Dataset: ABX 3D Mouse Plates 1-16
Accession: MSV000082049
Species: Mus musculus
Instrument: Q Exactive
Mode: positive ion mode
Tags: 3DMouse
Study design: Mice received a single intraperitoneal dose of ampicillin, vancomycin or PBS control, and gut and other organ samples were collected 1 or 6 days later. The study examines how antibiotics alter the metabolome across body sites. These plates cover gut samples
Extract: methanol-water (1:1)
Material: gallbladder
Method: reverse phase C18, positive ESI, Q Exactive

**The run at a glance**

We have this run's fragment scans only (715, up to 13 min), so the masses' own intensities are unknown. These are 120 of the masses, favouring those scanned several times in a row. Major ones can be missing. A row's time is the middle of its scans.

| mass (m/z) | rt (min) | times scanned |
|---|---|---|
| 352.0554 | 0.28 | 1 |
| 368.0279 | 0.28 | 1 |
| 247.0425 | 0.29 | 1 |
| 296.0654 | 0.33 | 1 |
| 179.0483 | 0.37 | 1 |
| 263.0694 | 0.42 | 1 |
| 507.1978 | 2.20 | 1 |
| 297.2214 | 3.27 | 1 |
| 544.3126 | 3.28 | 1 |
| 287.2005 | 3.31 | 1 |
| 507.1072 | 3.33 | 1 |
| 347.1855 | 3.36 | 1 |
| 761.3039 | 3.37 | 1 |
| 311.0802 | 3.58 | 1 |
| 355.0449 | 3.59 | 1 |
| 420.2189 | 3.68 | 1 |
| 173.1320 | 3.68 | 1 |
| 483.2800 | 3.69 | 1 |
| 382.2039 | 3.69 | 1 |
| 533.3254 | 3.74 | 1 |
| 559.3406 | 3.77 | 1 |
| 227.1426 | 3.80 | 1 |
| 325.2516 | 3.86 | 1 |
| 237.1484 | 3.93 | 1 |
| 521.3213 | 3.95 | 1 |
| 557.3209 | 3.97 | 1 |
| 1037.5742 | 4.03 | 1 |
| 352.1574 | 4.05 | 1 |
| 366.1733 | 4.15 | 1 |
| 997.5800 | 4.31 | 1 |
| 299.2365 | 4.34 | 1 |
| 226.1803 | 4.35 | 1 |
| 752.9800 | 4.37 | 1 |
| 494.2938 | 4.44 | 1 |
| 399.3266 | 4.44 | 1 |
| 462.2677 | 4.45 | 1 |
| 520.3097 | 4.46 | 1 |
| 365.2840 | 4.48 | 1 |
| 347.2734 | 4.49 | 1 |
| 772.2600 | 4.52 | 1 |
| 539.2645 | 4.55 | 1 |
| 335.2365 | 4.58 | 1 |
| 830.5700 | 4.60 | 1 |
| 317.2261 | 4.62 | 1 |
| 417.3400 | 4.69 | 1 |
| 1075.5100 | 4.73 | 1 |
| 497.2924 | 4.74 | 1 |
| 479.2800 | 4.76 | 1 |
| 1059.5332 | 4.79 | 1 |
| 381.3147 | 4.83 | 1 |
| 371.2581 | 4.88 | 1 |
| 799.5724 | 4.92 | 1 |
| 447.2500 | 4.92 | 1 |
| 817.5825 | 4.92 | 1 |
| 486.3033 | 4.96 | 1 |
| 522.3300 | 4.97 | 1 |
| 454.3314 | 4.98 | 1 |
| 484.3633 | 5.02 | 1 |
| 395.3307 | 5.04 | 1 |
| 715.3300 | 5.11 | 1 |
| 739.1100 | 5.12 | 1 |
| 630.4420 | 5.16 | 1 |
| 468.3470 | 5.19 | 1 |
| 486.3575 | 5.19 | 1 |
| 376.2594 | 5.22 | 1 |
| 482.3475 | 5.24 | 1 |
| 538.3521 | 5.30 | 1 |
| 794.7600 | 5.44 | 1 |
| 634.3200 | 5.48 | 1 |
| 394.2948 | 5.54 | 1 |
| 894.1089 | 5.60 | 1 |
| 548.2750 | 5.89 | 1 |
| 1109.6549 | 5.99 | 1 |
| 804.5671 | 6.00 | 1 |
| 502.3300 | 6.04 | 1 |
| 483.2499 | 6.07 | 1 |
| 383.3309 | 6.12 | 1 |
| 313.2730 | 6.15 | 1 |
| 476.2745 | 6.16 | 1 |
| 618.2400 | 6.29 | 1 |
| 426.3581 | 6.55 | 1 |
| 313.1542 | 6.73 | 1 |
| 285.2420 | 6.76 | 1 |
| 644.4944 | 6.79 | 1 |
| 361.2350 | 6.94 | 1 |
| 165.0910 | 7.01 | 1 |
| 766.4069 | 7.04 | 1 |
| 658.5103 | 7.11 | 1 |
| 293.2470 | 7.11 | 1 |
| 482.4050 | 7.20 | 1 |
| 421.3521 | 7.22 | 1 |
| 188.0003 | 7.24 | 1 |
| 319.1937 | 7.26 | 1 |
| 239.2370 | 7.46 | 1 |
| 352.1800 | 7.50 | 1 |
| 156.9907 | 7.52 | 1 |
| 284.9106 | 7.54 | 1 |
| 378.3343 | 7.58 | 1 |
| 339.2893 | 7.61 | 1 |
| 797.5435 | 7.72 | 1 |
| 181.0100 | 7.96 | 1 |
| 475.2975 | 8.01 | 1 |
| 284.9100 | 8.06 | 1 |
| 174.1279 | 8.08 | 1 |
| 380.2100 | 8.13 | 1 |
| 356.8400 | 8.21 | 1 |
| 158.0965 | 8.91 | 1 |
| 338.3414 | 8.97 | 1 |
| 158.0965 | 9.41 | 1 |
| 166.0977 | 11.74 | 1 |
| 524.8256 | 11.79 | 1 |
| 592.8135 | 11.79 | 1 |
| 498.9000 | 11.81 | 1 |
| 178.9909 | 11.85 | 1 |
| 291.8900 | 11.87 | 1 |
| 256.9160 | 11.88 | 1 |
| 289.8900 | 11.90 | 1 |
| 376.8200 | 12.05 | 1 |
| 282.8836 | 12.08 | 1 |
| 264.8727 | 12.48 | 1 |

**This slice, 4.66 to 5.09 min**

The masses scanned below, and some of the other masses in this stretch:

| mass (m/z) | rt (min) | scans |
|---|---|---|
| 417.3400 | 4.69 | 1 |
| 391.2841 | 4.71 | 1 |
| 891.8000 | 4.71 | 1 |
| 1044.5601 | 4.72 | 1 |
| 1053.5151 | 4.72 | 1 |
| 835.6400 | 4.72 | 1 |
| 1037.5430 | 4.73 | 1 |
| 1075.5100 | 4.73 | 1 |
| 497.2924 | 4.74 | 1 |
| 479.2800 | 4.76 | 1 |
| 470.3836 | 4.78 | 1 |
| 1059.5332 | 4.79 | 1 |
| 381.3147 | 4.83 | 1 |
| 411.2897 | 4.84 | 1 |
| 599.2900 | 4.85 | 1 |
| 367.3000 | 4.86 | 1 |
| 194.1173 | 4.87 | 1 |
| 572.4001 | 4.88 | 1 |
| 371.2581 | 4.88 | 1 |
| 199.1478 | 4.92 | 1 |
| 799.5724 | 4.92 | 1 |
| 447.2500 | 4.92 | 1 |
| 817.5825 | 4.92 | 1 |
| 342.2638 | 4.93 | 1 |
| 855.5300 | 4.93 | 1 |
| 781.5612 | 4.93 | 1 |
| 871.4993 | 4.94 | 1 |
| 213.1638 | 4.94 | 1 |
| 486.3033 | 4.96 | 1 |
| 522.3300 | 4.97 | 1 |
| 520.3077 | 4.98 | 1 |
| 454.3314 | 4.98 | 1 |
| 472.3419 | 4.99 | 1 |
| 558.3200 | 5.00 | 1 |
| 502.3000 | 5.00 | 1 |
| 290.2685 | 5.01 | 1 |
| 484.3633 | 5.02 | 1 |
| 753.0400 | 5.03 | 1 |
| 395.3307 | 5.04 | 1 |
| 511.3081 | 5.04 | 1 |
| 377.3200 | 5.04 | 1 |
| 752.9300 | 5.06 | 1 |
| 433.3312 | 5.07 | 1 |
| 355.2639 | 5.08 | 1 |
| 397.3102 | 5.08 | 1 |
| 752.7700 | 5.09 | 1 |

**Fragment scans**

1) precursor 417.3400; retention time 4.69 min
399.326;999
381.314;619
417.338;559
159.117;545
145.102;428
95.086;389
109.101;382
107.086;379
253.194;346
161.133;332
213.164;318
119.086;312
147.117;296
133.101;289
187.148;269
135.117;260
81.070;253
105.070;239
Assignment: Fragments with one fitting formula: 161.133 C12H17+, 159.117 C12H15+, 147.117 C11H15+, 145.102 C11H13+, 135.117 C10H15+, 133.101 C10H13+, 119.086 C9H11+, 109.101 C8H13+, 107.086 C8H11+, 105.070 C8H9+, 95.086 C7H11+, 81.070 C6H9+.

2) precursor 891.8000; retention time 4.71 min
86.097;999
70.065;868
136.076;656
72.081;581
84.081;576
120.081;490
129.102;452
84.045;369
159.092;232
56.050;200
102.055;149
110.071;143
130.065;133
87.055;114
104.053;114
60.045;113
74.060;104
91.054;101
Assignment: Fragments with one fitting formula: 159.092 C10H11N2+, 136.076 C8H10NO+, 130.065 C9H8N+, 129.102 C6H13N2O+, 120.081 C8H10N+, 110.071 C5H8N3+, 102.055 C4H8NO2+, 91.054 C7H7+, 87.055 C3H7N2O+, 86.097 C5H12N+, 84.081 C5H10N+, 84.045 C4H6NO+, 74.060 C3H8NO+, 72.081 C4H10N+, 70.065 C4H8N+, 60.045 C2H6NO+, 56.050 C3H6N+. Often a marker: 159.092 (tryptophan immonium), 136.076 (tyrosine immonium), 120.081 (phenylalanine immonium); isomers are possible.

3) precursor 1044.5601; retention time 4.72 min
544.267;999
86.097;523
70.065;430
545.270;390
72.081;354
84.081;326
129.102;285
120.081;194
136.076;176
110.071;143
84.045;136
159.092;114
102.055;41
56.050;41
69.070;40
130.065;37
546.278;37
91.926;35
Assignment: Fragments with one fitting formula: 159.092 C10H11N2+, 136.076 C8H10NO+, 129.102 C6H13N2O+, 120.081 C8H10N+, 110.071 C5H8N3+, 86.097 C5H12N+, 84.081 C5H10N+, 84.045 C4H6NO+, 72.081 C4H10N+, 70.065 C4H8N+. Often a marker: 136.076 (tyrosine immonium), 120.081 (phenylalanine immonium), 86.097 (leucine or isoleucine immonium); isomers are possible.

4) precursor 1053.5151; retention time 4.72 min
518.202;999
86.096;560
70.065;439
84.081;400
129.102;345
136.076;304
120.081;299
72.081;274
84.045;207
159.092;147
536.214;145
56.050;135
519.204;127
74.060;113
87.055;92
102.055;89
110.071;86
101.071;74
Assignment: Fragments with one fitting formula: 159.092 C10H11N2+, 136.076 C8H10NO+, 129.102 C6H13N2O+, 120.081 C8H10N+, 110.071 C5H8N3+, 102.055 C4H8NO2+, 101.071 C4H9N2O+, 87.055 C3H7N2O+, 86.096 C5H12N+, 84.081 C5H10N+, 84.045 C4H6NO+, 74.060 C3H8NO+, 72.081 C4H10N+, 70.065 C4H8N+, 56.050 C3H6N+. Often a marker: 136.076 (tyrosine immonium), 120.081 (phenylalanine immonium), 86.096 (leucine or isoleucine immonium); isomers are possible.

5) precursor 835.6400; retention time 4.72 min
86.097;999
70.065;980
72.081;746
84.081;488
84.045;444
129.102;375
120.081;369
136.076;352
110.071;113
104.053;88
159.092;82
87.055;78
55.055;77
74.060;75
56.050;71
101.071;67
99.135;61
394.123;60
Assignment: Fragments with one fitting formula: 159.092 C10H11N2+, 136.076 C8H10NO+, 129.102 C6H13N2O+, 120.081 C8H10N+, 110.071 C5H8N3+, 101.071 C4H9N2O+, 87.055 C3H7N2O+, 86.097 C5H12N+, 84.081 C5H10N+, 84.045 C4H6NO+, 74.060 C3H8NO+, 72.081 C4H10N+, 70.065 C4H8N+, 56.050 C3H6N+, 55.055 C4H7+. Often a marker: 136.076 (tyrosine immonium), 120.081 (phenylalanine immonium), 86.097 (leucine or isoleucine immonium); isomers are possible.

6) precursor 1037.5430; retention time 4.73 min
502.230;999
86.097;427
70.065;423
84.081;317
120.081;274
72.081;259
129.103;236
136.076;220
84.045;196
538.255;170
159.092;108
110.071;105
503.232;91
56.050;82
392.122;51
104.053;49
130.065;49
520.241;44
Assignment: Fragments with one fitting formula: 159.092 C10H11N2+, 136.076 C8H10NO+, 129.103 C6H13N2O+, 120.081 C8H10N+, 110.071 C5H8N3+, 86.097 C5H12N+, 84.081 C5H10N+, 84.045 C4H6NO+, 72.081 C4H10N+, 70.065 C4H8N+, 56.050 C3H6N+. Often a marker: 136.076 (tyrosine immonium), 120.081 (phenylalanine immonium), 86.097 (leucine or isoleucine immonium); isomers are possible.

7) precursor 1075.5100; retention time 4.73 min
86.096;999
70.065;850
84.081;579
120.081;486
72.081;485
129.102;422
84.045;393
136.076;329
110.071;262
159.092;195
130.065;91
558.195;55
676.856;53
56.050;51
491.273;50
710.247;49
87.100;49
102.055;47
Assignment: Fragments with one fitting formula: 159.092 C10H11N2+, 136.076 C8H10NO+, 130.065 C9H8N+, 129.102 C6H13N2O+, 120.081 C8H10N+, 110.071 C5H8N3+, 86.096 C5H12N+, 84.081 C5H10N+, 84.045 C4H6NO+, 72.081 C4H10N+, 70.065 C4H8N+, 56.050 C3H6N+. Often a marker: 159.092 (tryptophan immonium), 136.076 (tyrosine immonium), 120.081 (phenylalanine immonium); isomers are possible.

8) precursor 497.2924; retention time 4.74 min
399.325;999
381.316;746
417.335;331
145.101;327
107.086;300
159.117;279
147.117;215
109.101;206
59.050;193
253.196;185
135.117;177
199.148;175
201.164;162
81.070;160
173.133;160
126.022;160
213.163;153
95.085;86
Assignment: Composition C27H45O6S+; not identified further. Estimated probability 1.00. Likely class: Steroids and steroid derivatives.
Fragment ions:
  59.050 = C3H7O+
  81.070 = C6H9+
  95.085 = C7H11+
  107.086 = C8H11+
  109.101 = C8H13+
  135.117 = C10H15+
  145.101 = C11H13+
  147.117 = C11H15+
  159.117 = C12H15+
  173.133 = C13H17+
  199.148 = C15H19+
  201.164 = C15H21+
  213.163 = C16H21+
  253.196 = C19H25+
  399.325 = C27H43O2+
  417.335 = C27H45O3+

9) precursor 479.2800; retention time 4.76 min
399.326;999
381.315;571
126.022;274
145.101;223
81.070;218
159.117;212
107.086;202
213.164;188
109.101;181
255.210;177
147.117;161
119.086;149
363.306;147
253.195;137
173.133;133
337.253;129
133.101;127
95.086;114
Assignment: Likely formula C27H46O7S ([M+H-2H2O]+, ion C27H43O5S+). Estimated probability 0.81.
Fragment ions:
  81.070 = C6H9+
  95.086 = C7H11+
  107.086 = C8H11+
  109.101 = C8H13+
  119.086 = C9H11+
  133.101 = C10H13+
  145.101 = C11H13+
  147.117 = C11H15+
  159.117 = C12H15+
  173.133 = C13H17+
  213.164 = C16H21+
  253.195 = C19H25+
  255.210 = C19H27+
  337.253 = C24H33O+
  381.315 = C27H41O+
  399.326 = C27H43O2+

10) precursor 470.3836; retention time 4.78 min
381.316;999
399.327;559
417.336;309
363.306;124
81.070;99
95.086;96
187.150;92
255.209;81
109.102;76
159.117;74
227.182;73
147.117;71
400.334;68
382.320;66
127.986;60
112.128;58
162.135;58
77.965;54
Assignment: Likely formula C27H48O5 ([M+NH4]+, ion C27H52NO5+). Estimated probability 0.94. Likely class: Steroids and steroid derivatives.
Fragment ions:
  81.070 = C6H9+
  95.086 = C7H11+
  109.102 = C8H13+
  147.117 = C11H15+
  159.117 = C12H15+
  381.316 = C27H41O+
  399.327 = C27H43O2+
  417.336 = C27H45O3+
Ranked candidates for C27H48O5 [M+NH4]+:
  5beta-Bufol, CC(CCCC(C)(O)CO)C1CCC2C3C(O)CC4CC(O)CCC4(C)C3CC(O)C12C: 0.09
  5alpha-cholestan-3beta,6alpha,8beta,15alpha,24S-triol, CC(C)C(O)CCC(C)C1CC(O)C2C1(C)CCC1C3(C)CCC(O)CC3C(O)CC12O: 0.06
  something else: 0.85

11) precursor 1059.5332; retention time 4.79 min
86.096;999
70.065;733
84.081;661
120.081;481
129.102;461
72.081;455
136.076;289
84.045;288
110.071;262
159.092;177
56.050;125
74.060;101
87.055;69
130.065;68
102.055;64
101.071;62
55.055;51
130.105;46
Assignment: Ion formula probably C52H89KN2NaO12S2+. Another ion of the same compound would help confirm this. Estimated probability 0.60.
Fragment ions:
  55.055 = C4H7+
  56.050 = C3H6N+
  70.065 = C4H8N+
  72.081 = C4H10N+
  74.060 = C3H8NO+
  84.045 = C4H6NO+
  84.081 = C5H10N+
  86.096 = C5H12N+
  87.055 = C3H7N2O+
  101.071 = C4H9N2O+
  102.055 = C4H8NO2+
  120.081 = C8H10N+
  129.102 = C6H13N2O+
  130.065 = C9H8N+
  136.076 = C8H10NO+
  159.092 = C10H11N2+

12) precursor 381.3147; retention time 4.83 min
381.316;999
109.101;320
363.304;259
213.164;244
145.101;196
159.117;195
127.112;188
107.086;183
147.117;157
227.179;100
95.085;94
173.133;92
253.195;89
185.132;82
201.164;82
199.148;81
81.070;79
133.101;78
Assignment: Composition C27H41O+; not identified further. Estimated probability 1.00. Likely class: Steroids and steroid derivatives.
Fragment ions:
  81.070 = C6H9+
  95.085 = C7H11+
  107.086 = C8H11+
  109.101 = C8H13+
  127.112 = C8H15O+
  133.101 = C10H13+
  145.101 = C11H13+
  147.117 = C11H15+
  159.117 = C12H15+
  173.133 = C13H17+
  185.132 = C14H17+
  199.148 = C15H19+
  201.164 = C15H21+
  213.164 = C16H21+
  227.179 = C17H23+
  253.195 = C19H25+
  363.304 = C27H39+
  381.316 = C27H41O+ precursor

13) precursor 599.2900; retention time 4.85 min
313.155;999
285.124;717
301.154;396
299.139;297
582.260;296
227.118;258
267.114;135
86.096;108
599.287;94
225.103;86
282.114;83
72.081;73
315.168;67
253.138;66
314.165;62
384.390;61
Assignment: Fragments with one fitting formula: 86.096 C5H12N+, 72.081 C4H10N+. Candidate ion formulas, none certain: C31H43N4O6S+, score 0.41.

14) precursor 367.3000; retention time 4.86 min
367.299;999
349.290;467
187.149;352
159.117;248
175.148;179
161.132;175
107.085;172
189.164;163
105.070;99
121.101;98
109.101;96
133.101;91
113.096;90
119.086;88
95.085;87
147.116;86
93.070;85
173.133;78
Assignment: Composition C26H39O+; not identified further. Estimated probability 0.97. Likely class: Steroids and steroid derivatives.
Fragment ions:
  93.070 = C7H9+
  95.085 = C7H11+
  105.070 = C8H9+
  107.085 = C8H11+
  109.101 = C8H13+
  113.096 = C7H13O+
  119.086 = C9H11+
  121.101 = C9H13+
  133.101 = C10H13+
  147.116 = C11H15+
  159.117 = C12H15+
  161.132 = C12H17+
  173.133 = C13H17+
  175.148 = C13H19+
  187.149 = C14H19+
  189.164 = C14H21+
  349.290 = C26H37+
  367.299 = C26H39O+ precursor

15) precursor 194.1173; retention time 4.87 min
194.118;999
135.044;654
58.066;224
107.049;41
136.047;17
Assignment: [M]+ of C11H16NO2; best candidate, uncertain: (4-carboxyphenyl)methyl-trimethylazanium, C[N+](C)(C)Cc1ccc(C(=O)O)cc1. Estimated probability 0.58.
Fragment ions:
  58.066 = C3H8N+
  107.049 = C7H7O+
  135.044 = C8H7O2+
  194.118 = C11H16NO2+ precursor
Ranked candidates for C11H16NO2 [M]+:
  (4-carboxyphenyl)methyl-trimethylazanium, C[N+](C)(C)Cc1ccc(C(=O)O)cc1: 0.58
  (3-carboxyphenyl)methyl-trimethylazanium, C[N+](C)(C)Cc1cccc(C(=O)O)c1: 0.06
  something else: 0.36

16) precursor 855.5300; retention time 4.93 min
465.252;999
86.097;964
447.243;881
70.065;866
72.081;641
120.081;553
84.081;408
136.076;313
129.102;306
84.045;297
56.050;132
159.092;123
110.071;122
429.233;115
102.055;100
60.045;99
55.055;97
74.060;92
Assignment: Fragments with one fitting formula: 159.092 C10H11N2+, 136.076 C8H10NO+, 129.102 C6H13N2O+, 120.081 C8H10N+, 110.071 C5H8N3+, 102.055 C4H8NO2+, 86.097 C5H12N+, 84.081 C5H10N+, 84.045 C4H6NO+, 74.060 C3H8NO+, 72.081 C4H10N+, 70.065 C4H8N+, 60.045 C2H6NO+, 56.050 C3H6N+, 55.055 C4H7+. Often a marker: 136.076 (tyrosine immonium), 120.081 (phenylalanine immonium), 86.097 (leucine or isoleucine immonium); isomers are possible.

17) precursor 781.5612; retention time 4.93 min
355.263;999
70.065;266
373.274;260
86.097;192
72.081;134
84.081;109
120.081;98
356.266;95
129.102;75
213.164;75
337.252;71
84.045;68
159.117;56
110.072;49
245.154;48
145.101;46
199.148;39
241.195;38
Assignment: Fragments with one fitting formula: 159.117 C12H15+, 129.102 C6H13N2O+, 120.081 C8H10N+, 86.097 C5H12N+, 84.081 C5H10N+, 84.045 C4H6NO+, 72.081 C4H10N+, 70.065 C4H8N+. Often a marker: 86.097 (leucine or isoleucine immonium), 70.065 (proline immonium); isomers are possible.

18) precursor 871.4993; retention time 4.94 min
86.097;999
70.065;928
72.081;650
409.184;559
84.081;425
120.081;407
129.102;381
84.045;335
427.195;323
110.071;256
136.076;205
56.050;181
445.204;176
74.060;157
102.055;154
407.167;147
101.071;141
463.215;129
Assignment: Fragments with one fitting formula: 136.076 C8H10NO+, 129.102 C6H13N2O+, 120.081 C8H10N+, 110.071 C5H8N3+, 102.055 C4H8NO2+, 101.071 C4H9N2O+, 86.097 C5H12N+, 84.081 C5H10N+, 84.045 C4H6NO+, 74.060 C3H8NO+, 72.081 C4H10N+, 70.065 C4H8N+, 56.050 C3H6N+. Often a marker: 136.076 (tyrosine immonium), 120.081 (phenylalanine immonium), 110.071 (histidine immonium); isomers are possible.

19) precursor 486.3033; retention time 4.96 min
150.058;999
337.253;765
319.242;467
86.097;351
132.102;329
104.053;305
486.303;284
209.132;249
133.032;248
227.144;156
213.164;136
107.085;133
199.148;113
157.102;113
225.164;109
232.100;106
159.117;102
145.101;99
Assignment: Fragments with one fitting formula: 159.117 C12H15+, 157.102 C12H13+, 145.101 C11H13+, 132.102 C6H14NO2+, 107.085 C8H11+, 86.097 C5H12N+. Often a marker: 86.097 (leucine or isoleucine immonium); isomers are possible. Candidate ion formulas, none certain: C29H44NO3S+, score 0.48.

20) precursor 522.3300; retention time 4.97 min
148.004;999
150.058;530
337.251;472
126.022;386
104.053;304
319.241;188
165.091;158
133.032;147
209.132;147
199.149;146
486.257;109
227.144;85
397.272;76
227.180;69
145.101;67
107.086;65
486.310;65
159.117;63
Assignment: Fragments with one fitting formula: 159.117 C12H15+, 145.101 C11H13+, 107.086 C8H11+.

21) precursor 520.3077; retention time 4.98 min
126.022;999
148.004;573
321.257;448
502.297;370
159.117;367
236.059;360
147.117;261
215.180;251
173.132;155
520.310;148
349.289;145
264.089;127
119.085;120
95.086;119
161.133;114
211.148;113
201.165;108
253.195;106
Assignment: Mass differences fit H2O to 502.297. Fragments with one fitting formula: 173.132 C13H17+, 161.133 C12H17+, 159.117 C12H15+, 147.117 C11H15+, 119.085 C9H11+, 95.086 C7H11+.

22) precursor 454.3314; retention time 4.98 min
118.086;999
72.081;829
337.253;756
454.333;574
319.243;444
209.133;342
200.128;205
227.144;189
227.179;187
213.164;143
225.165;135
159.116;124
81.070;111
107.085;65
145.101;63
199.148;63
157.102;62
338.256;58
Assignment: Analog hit: Val-UDCA | CC(C)C(NC(=O)CCC(C)C1CCC2C3C(O)CC4CC(O)CCC4(C)C3CCC12C)C(=O)O | [M+H-2H2O]+ | delta -2.0157 | -H2. Ion formula C29H44NO3+. Treat the relationship as a lead only.
Fragment ions:
  81.070 = C6H9+
  107.085 = C8H11+
  118.086 = C5H12NO2+
  145.101 = C11H13+
  157.102 = C12H13+
  159.116 = C12H15+
  199.148 = C15H19+
  200.128 = C10H18NO3+
  209.133 = C16H17+
  213.164 = C16H21+
  225.165 = C17H21+
  227.144 = C16H19O+
  227.179 = C17H23+
  319.243 = C24H31+
  337.253 = C24H33O+
  454.333 = C29H44NO3+ precursor

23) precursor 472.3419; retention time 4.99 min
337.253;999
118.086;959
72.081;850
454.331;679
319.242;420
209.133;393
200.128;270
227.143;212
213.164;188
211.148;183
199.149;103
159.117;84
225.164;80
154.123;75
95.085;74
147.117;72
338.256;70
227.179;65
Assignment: Composition C29H46NO4+; not identified further. Estimated probability 1.00. Likely class: Steroids and steroid derivatives.
Fragment ions:
  72.081 = C4H10N+
  95.085 = C7H11+
  118.086 = C5H12NO2+
  147.117 = C11H15+
  154.123 = C9H16NO+
  159.117 = C12H15+
  199.149 = C15H19+
  200.128 = C10H18NO3+
  209.133 = C16H17+
  211.148 = C16H19+
  213.164 = C16H21+
  225.164 = C17H21+
  227.143 = C16H19O+
  227.179 = C17H23+
  337.253 = C24H33O+
  454.331 = C29H44NO3+

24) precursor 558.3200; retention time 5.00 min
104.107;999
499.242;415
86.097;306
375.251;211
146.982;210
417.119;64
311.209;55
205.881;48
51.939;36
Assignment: Ion formula probably C33H45NNaO5+. Another ion of the same compound would help confirm this. Estimated probability 0.60.
Fragment ions:
  86.097 = C5H12N+
  104.107 = C5H14NO+
  375.251 = C21H36NaO4+

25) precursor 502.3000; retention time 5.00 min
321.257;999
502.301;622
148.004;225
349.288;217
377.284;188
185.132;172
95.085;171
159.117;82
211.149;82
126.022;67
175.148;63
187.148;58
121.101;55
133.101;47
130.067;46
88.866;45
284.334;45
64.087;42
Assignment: Fragments with one fitting formula: 159.117 C12H15+, 121.101 C9H13+, 95.085 C7H11+.

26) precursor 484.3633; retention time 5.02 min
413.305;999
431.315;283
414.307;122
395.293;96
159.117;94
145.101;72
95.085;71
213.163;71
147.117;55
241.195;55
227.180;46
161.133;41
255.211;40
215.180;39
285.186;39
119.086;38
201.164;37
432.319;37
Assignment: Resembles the [M+NH4]+ spectrum of trihydroxycholestanoic acid (CC(CCCC(C)C1CCC2C3C(O)CC4CC(O)CCC4(C)C3CC(O)C12C)C(=O)O, m/z 468.3684); the precursor differs by +O. Ion C27H50NO6+, neutral C27H46O6. Most simply an extra oxygen (hydroxylated or oxidized form), position undetermined.
Fragment ions:
  95.085 = C7H11+
  119.086 = C9H11+
  145.101 = C11H13+
  147.117 = C11H15+
  159.117 = C12H15+
  161.133 = C12H17+
  201.164 = C15H21+
  213.163 = C16H21+
  215.180 = C16H23+
  227.180 = C17H23+
  241.195 = C18H25+
  255.211 = C19H27+
  413.305 = C27H41O3+
  431.315 = C27H43O4+

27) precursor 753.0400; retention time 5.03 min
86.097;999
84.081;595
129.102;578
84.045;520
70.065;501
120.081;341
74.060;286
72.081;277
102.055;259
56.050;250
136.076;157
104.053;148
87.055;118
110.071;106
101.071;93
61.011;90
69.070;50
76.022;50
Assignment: Fragments with one fitting formula: 136.076 C8H10NO+, 129.102 C6H13N2O+, 120.081 C8H10N+, 110.071 C5H8N3+, 102.055 C4H8NO2+, 101.071 C4H9N2O+, 87.055 C3H7N2O+, 86.097 C5H12N+, 84.081 C5H10N+, 84.045 C4H6NO+, 74.060 C3H8NO+, 72.081 C4H10N+, 70.065 C4H8N+, 56.050 C3H6N+. Often a marker: 136.076 (tyrosine immonium), 120.081 (phenylalanine immonium), 86.097 (leucine or isoleucine immonium); isomers are possible.

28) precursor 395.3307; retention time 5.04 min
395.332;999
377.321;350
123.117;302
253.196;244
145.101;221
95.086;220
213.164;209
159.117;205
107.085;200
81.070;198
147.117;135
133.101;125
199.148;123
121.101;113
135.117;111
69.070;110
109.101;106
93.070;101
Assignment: Composition C28H43O+; not identified further. Estimated probability 1.00. Likely class: Steroids and steroid derivatives.
Fragment ions:
  69.070 = C5H9+
  81.070 = C6H9+
  93.070 = C7H9+
  95.086 = C7H11+
  107.085 = C8H11+
  109.101 = C8H13+
  121.101 = C9H13+
  123.117 = C9H15+
  133.101 = C10H13+
  135.117 = C10H15+
  145.101 = C11H13+
  147.117 = C11H15+
  159.117 = C12H15+
  199.148 = C15H19+
  213.164 = C16H21+
  253.196 = C19H25+
  377.321 = C28H41+
  395.332 = C28H43O+ precursor

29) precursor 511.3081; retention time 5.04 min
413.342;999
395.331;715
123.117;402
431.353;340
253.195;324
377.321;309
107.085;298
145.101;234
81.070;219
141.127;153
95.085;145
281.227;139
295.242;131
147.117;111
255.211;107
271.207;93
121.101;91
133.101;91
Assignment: Likely formula C28H50O8S ([M+H-2H2O]+, ion C28H47O6S+). Estimated probability 0.77.
Fragment ions:
  81.070 = C6H9+
  95.085 = C7H11+
  107.085 = C8H11+
  121.101 = C9H13+
  123.117 = C9H15+
  133.101 = C10H13+
  141.127 = C9H17O+
  145.101 = C11H13+
  147.117 = C11H15+
  253.195 = C19H25+
  255.211 = C19H27+
  271.207 = C19H27O+
  281.227 = C21H29+
  295.242 = C22H31+
  413.342 = C28H45O2+
  431.353 = C28H47O3+
Ranked candidates for C28H50O8S [M+H-2H2O]+:
  CC(CCC(C)C(C)(O)COS(=O)(=O)O)C1CCC2C3C(O)CC4CC(O)CCC4(C)C3CC(O)C12C (in silico): 0.11
  something else: 0.89

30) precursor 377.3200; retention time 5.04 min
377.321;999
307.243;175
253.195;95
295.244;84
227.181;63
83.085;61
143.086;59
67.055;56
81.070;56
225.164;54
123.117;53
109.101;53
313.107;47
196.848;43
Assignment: Ion formula probably C28H41+. Estimated probability 0.76.
Fragment ions:
  67.055 = C5H7+
  81.070 = C6H9+
  83.085 = C6H11+
  109.101 = C8H13+
  123.117 = C9H15+
  143.086 = C11H11+
  225.164 = C17H21+
  253.195 = C19H25+
  307.243 = C23H31+
  377.321 = C28H41+ precursor

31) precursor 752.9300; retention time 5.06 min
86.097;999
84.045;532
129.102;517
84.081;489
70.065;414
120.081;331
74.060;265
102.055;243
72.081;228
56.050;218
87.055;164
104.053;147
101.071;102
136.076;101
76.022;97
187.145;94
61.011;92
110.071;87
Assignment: Fragments with one fitting formula: 136.076 C8H10NO+, 129.102 C6H13N2O+, 120.081 C8H10N+, 110.071 C5H8N3+, 102.055 C4H8NO2+, 101.071 C4H9N2O+, 87.055 C3H7N2O+, 86.097 C5H12N+, 84.081 C5H10N+, 84.045 C4H6NO+, 74.060 C3H8NO+, 72.081 C4H10N+, 70.065 C4H8N+, 56.050 C3H6N+. Often a marker: 120.081 (phenylalanine immonium), 86.097 (leucine or isoleucine immonium), 84.081 (lysine or pipecolate immonium); isomers are possible.

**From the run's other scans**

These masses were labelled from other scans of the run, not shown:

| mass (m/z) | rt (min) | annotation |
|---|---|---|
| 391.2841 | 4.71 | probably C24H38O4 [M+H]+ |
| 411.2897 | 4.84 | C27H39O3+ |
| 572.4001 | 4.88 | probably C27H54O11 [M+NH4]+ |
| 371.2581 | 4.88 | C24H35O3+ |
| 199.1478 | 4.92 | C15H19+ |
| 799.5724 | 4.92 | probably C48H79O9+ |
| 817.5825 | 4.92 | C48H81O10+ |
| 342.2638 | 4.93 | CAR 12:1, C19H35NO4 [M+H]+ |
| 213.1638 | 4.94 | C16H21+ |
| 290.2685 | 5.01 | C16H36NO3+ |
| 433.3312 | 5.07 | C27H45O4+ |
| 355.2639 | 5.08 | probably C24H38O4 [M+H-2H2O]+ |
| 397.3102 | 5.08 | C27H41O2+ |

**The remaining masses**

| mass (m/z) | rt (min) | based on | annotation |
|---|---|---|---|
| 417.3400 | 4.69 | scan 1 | no label |
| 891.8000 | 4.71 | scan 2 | no label |
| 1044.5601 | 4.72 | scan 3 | no label |
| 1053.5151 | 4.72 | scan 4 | no label |
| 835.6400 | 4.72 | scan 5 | no label |
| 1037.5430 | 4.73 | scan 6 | no label |
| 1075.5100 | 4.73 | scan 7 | no label |
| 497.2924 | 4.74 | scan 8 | C27H45O6S+ |
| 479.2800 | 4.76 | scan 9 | probably C27H46O7S [M+H-2H2O]+ |
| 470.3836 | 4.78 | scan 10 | probably C27H48O5 [M+NH4]+ |
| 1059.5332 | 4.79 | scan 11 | tentatively C52H89KN2NaO12S2+ |
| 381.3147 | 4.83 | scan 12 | C27H41O+ |
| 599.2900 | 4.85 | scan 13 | no label |
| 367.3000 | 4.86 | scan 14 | C26H39O+ |
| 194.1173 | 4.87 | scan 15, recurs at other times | tentatively (4-carboxyphenyl)methyl-trimethylazanium, C11H16NO2 [M]+, usually a lab contaminant (perhaps background, or a peak's tail) |
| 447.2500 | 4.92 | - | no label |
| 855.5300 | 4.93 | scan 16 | no label |
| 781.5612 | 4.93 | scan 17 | no label |
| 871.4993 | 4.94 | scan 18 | no label |
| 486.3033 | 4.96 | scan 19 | no label |
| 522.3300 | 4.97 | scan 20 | no label |
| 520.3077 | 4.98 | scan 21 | no label |
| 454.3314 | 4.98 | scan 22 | C29H44NO3+ |
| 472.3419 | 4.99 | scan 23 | C29H46NO4+ |
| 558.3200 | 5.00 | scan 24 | tentatively C33H45NNaO5+ |
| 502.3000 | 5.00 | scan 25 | no label |
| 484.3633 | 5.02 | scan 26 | probably C27H46O6 [M+NH4]+ |
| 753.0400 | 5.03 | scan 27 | no label |
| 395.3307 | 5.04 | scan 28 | C28H43O+ |
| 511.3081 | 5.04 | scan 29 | probably C28H50O8S [M+H-2H2O]+ |
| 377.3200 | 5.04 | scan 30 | tentatively C28H41+ |
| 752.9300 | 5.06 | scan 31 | no label |
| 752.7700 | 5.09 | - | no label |